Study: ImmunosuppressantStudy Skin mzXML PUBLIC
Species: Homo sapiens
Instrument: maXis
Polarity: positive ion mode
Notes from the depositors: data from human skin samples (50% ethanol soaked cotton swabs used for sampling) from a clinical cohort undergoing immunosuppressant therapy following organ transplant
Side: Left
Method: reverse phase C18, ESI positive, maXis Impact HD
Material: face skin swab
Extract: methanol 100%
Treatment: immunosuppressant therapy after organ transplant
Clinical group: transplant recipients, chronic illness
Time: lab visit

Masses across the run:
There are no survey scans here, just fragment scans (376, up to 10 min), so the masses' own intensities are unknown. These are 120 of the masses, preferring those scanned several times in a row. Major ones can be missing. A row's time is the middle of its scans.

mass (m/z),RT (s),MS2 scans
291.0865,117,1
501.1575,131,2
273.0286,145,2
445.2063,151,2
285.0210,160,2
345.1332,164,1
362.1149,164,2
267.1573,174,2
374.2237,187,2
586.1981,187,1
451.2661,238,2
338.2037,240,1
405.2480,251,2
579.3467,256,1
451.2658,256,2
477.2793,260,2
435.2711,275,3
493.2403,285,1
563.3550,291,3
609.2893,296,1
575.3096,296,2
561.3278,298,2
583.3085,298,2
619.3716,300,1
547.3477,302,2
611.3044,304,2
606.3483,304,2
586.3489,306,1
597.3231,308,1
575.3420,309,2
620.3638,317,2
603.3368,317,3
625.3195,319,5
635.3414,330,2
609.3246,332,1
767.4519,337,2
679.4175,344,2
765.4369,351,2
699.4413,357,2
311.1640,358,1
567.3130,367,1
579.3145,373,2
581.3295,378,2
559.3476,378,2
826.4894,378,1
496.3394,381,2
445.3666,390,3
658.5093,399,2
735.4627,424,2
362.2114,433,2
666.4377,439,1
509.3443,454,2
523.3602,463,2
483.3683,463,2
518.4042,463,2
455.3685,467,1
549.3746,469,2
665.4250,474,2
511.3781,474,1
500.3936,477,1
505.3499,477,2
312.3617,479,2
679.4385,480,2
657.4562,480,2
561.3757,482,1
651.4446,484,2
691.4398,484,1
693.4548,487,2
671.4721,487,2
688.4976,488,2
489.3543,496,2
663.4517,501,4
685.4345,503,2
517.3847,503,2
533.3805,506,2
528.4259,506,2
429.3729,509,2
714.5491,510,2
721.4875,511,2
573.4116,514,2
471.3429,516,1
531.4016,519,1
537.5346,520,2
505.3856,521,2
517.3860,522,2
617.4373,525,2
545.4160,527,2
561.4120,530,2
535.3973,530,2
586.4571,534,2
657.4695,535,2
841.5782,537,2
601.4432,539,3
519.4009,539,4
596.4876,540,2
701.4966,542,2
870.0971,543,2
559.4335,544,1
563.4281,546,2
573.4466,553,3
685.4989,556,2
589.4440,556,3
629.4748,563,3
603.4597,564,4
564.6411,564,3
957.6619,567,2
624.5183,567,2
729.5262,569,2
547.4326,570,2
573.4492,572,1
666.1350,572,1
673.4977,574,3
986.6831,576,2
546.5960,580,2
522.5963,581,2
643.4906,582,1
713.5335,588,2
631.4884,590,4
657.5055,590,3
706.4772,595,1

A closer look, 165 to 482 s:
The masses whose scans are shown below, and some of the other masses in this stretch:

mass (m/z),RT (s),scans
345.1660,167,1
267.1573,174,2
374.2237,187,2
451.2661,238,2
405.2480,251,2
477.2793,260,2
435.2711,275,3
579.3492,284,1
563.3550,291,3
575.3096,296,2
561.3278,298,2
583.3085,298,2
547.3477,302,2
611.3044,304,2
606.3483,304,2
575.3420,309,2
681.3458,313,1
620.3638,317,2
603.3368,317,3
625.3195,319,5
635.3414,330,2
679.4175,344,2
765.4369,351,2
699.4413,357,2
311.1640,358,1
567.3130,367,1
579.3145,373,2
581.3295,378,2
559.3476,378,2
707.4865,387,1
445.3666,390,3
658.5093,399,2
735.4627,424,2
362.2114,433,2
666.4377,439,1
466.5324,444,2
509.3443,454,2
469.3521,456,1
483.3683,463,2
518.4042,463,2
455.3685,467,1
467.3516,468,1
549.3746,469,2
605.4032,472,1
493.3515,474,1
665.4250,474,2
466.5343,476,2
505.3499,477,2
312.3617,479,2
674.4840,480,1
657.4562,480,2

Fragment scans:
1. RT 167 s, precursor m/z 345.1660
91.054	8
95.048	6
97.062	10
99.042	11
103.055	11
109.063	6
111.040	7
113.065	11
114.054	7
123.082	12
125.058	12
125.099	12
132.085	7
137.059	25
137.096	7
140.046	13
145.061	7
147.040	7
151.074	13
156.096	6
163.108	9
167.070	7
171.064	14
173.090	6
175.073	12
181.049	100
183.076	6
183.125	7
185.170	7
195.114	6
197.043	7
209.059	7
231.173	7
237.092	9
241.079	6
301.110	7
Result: Fragments with one fitting formula: 145.061 C5H9N2O3+, 137.096 C9H13O+, 114.054 C5H8NO2+, 103.055 C8H7+, 91.054 C7H7+.

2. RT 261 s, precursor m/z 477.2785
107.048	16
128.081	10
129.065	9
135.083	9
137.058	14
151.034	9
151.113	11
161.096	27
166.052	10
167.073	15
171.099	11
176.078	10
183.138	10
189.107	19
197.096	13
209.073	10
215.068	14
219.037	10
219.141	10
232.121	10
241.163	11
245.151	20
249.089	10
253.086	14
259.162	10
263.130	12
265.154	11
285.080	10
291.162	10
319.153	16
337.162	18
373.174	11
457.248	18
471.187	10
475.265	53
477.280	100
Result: Fragments with one fitting formula: 129.065 C5H9N2O2+.

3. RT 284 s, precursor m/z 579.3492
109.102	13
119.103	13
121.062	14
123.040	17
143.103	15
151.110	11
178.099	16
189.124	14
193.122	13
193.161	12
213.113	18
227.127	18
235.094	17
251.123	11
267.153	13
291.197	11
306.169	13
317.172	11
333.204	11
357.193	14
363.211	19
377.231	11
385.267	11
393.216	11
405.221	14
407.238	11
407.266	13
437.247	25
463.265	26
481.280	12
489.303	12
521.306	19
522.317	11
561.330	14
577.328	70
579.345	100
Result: Fragments with one fitting formula: 109.102 C8H13+.

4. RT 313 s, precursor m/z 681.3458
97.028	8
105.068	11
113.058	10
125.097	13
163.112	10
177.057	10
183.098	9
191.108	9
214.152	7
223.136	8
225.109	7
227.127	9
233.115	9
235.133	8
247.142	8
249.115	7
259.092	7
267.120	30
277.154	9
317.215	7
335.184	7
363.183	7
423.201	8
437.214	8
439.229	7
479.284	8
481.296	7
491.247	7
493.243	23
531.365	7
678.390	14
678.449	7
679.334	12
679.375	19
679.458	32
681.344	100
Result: Fragments with one fitting formula: 163.112 C11H15O+, 125.097 C8H13O+.

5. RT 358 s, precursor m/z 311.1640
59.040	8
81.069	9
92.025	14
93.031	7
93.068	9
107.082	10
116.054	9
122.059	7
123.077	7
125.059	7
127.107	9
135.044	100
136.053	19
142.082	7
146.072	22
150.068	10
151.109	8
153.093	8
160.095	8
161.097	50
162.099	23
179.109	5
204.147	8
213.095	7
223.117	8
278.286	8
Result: Tentatively Avobenzone, COc1ccc(C(=O)CC(=O)c2ccc(C(C)(C)C)cc2)cc1 (C20H22O3, [M+H]+). This scan alone may not settle the call.
Candidates for C20H22O3 [M+H]+, with the chance of each: Avobenzone, COc1ccc(C(=O)CC(=O)c2ccc(C(C)(C)C)cc2)cc1, p=52%; not listed, p=48%
Annotated peaks: 92.025: C6H4O+•; 125.059: C7H9O2+; 135.044: C8H7O2+; 136.053: C8H8O2+•; 146.072: C10H10O+•

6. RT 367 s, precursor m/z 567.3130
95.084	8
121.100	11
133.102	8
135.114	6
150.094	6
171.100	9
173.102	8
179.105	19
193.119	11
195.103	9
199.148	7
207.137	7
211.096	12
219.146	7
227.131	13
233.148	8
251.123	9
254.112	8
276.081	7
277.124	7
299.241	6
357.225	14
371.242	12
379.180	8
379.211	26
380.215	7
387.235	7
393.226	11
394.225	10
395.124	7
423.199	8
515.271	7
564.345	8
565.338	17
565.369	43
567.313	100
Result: Fragments with one fitting formula: 133.102 C10H13+.

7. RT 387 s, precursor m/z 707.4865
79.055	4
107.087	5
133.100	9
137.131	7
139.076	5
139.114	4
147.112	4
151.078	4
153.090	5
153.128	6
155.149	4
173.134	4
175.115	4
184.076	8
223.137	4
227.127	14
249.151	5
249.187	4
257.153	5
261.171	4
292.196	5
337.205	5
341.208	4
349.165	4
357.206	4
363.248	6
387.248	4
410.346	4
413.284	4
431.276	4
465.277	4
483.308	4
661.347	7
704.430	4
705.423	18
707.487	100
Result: Fragments with one fitting formula: 173.134 C13H17+, 153.128 C10H17O+, 147.112 C6H15N2O2+, 79.055 C6H7+.

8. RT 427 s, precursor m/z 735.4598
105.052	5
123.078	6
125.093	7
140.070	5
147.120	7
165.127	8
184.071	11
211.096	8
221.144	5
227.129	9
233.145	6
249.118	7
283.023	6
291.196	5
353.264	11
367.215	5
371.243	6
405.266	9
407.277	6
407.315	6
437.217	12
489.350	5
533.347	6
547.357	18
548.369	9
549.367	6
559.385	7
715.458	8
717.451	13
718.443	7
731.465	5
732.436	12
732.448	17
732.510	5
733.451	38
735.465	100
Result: Losses from the precursor: H2O to 717.451, HF to 715.458.

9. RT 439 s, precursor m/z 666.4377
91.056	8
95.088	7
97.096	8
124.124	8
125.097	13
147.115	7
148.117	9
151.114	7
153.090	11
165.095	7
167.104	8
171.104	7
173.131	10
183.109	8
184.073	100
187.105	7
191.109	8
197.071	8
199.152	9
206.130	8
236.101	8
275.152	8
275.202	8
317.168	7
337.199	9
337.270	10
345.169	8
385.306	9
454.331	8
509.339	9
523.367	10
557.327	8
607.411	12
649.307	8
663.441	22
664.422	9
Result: Ion formula probably C33H65NO10P+. This scan alone may not settle the call.
Annotated peaks: 125.097: C8H13O+; 184.073: C5H15NO4P+; 275.202: C18H27O2+; 454.331: C22H49NO6P+

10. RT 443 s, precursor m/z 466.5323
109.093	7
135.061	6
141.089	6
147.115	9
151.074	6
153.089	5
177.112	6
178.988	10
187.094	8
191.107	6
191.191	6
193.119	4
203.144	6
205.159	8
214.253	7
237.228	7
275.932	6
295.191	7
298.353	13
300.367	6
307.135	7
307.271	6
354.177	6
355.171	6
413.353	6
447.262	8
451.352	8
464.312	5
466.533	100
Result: Ion formula probably C32H68N+. This scan alone may not settle the call.

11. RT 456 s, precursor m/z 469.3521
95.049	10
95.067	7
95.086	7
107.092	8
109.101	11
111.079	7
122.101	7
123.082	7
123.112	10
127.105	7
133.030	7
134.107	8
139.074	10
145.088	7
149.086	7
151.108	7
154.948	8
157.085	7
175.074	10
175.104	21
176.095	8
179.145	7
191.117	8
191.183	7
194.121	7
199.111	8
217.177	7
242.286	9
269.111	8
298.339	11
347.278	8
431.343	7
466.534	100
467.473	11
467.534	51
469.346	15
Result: Fragments with one fitting formula: 109.101 C8H13+, 95.086 C7H11+.

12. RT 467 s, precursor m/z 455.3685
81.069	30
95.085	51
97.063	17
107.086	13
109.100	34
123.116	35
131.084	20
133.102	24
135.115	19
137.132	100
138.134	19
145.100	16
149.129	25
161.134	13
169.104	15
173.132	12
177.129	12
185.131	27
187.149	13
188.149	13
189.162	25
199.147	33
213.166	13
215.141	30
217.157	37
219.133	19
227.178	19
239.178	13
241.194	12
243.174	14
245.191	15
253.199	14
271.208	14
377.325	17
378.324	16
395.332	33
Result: Fragments with one fitting formula: 161.134 C12H17+, 145.100 C11H13+, 137.132 C10H17+, 133.102 C10H13+, 123.116 C9H15+, 107.086 C8H11+, 95.085 C7H11+, 81.069 C6H9+.

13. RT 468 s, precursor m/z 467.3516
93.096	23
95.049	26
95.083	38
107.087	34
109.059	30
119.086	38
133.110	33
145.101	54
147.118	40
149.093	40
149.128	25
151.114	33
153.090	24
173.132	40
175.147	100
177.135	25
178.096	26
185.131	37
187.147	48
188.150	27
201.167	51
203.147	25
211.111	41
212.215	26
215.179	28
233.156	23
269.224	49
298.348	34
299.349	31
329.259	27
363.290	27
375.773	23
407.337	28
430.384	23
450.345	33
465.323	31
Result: The ion is C31H47O3+. This scan alone may not settle the call.

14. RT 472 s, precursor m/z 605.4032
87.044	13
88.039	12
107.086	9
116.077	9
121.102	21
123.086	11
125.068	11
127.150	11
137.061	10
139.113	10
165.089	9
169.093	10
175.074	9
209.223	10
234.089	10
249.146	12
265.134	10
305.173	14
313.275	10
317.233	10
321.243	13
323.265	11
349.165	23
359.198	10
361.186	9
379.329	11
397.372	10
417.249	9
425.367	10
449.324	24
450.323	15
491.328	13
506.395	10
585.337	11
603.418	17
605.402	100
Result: Ion formula probably C35H57O8+.

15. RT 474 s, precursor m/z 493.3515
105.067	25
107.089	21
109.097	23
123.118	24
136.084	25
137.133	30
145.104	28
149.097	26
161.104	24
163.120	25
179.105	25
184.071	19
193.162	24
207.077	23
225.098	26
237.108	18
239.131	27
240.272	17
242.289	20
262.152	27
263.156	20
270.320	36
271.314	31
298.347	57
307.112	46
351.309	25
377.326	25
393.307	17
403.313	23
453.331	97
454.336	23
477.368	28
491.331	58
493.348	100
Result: Fragments with one fitting formula: 137.133 C10H17+, 123.118 C9H15+.

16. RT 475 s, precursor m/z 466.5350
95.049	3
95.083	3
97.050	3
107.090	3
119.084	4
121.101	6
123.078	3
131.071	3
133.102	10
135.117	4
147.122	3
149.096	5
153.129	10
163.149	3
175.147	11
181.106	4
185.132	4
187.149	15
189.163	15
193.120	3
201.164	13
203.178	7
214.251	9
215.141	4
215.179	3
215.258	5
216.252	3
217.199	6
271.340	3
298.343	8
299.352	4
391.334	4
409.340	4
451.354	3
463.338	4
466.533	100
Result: Ion formula probably C32H68N+.

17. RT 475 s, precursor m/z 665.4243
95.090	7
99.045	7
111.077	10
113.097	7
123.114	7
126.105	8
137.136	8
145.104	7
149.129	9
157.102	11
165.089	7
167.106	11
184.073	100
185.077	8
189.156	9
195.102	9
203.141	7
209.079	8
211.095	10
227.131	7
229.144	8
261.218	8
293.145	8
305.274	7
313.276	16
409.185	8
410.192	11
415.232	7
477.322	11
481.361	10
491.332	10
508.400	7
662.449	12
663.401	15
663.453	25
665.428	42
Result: Fragments with one fitting formula: 113.097 C7H13O+.

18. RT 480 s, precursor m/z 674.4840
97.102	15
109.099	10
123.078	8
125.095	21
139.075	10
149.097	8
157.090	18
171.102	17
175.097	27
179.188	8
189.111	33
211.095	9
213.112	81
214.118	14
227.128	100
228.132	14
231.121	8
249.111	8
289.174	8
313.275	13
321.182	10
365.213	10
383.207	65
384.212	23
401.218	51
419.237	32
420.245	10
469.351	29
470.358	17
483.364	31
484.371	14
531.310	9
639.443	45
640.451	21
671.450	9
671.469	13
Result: Ion formula probably C36H68NO10+.
Annotated peaks: 97.102: C7H13+; 125.095: C8H13O+; 139.075: C8H11O2+; 157.090: C11H11N+•; 171.102: C9H15O3+; 175.097: C8H15O4+; 213.112: C11H17O4+; 227.128: C12H19O4+; 249.111: C14H17O4+; 313.275: C19H37O3+; 365.213: C24H29O3+; 401.218: C20H33O8+; 469.351: C27H49O6+; 639.443: C36H63O9+ (H2O + NH3 lost); 640.451: C36H64O9+•

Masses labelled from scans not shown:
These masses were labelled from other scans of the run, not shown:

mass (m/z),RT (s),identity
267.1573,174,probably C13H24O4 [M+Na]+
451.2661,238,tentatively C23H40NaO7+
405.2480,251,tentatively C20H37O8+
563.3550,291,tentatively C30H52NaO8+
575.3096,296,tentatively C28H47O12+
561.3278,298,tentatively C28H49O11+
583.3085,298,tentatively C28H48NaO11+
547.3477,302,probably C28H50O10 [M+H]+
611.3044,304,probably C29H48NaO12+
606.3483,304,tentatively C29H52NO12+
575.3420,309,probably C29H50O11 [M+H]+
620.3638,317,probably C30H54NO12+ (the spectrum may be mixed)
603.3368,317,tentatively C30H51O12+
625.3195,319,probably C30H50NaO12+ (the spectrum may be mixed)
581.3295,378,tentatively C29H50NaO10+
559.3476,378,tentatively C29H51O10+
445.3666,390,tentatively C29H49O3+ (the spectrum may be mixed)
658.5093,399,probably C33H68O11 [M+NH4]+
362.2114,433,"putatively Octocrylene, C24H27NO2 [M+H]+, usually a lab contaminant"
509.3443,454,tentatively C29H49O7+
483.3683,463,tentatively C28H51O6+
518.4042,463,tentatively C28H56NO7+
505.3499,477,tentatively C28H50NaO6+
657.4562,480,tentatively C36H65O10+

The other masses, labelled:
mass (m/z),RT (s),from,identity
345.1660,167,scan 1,no label
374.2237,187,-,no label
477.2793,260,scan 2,no label
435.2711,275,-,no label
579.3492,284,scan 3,no label
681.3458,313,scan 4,no label
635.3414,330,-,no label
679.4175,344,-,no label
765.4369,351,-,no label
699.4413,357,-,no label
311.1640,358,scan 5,"tentatively Avobenzone, C20H22O3 [M+H]+"
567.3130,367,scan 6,no label
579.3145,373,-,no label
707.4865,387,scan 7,no label
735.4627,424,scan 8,no label
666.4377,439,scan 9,tentatively C33H65NO10P+
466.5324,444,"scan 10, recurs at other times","tentatively C32H68N+ (perhaps background, or a peak's tail)"
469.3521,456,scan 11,no label
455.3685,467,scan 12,no label
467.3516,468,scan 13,probably C31H47O3+
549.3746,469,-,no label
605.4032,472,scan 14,tentatively C35H57O8+
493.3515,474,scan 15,no label
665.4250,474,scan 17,no label
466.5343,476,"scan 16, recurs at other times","tentatively C32H68N+ (perhaps background, or a peak's tail)"
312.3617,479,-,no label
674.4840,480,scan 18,tentatively C36H68NO10+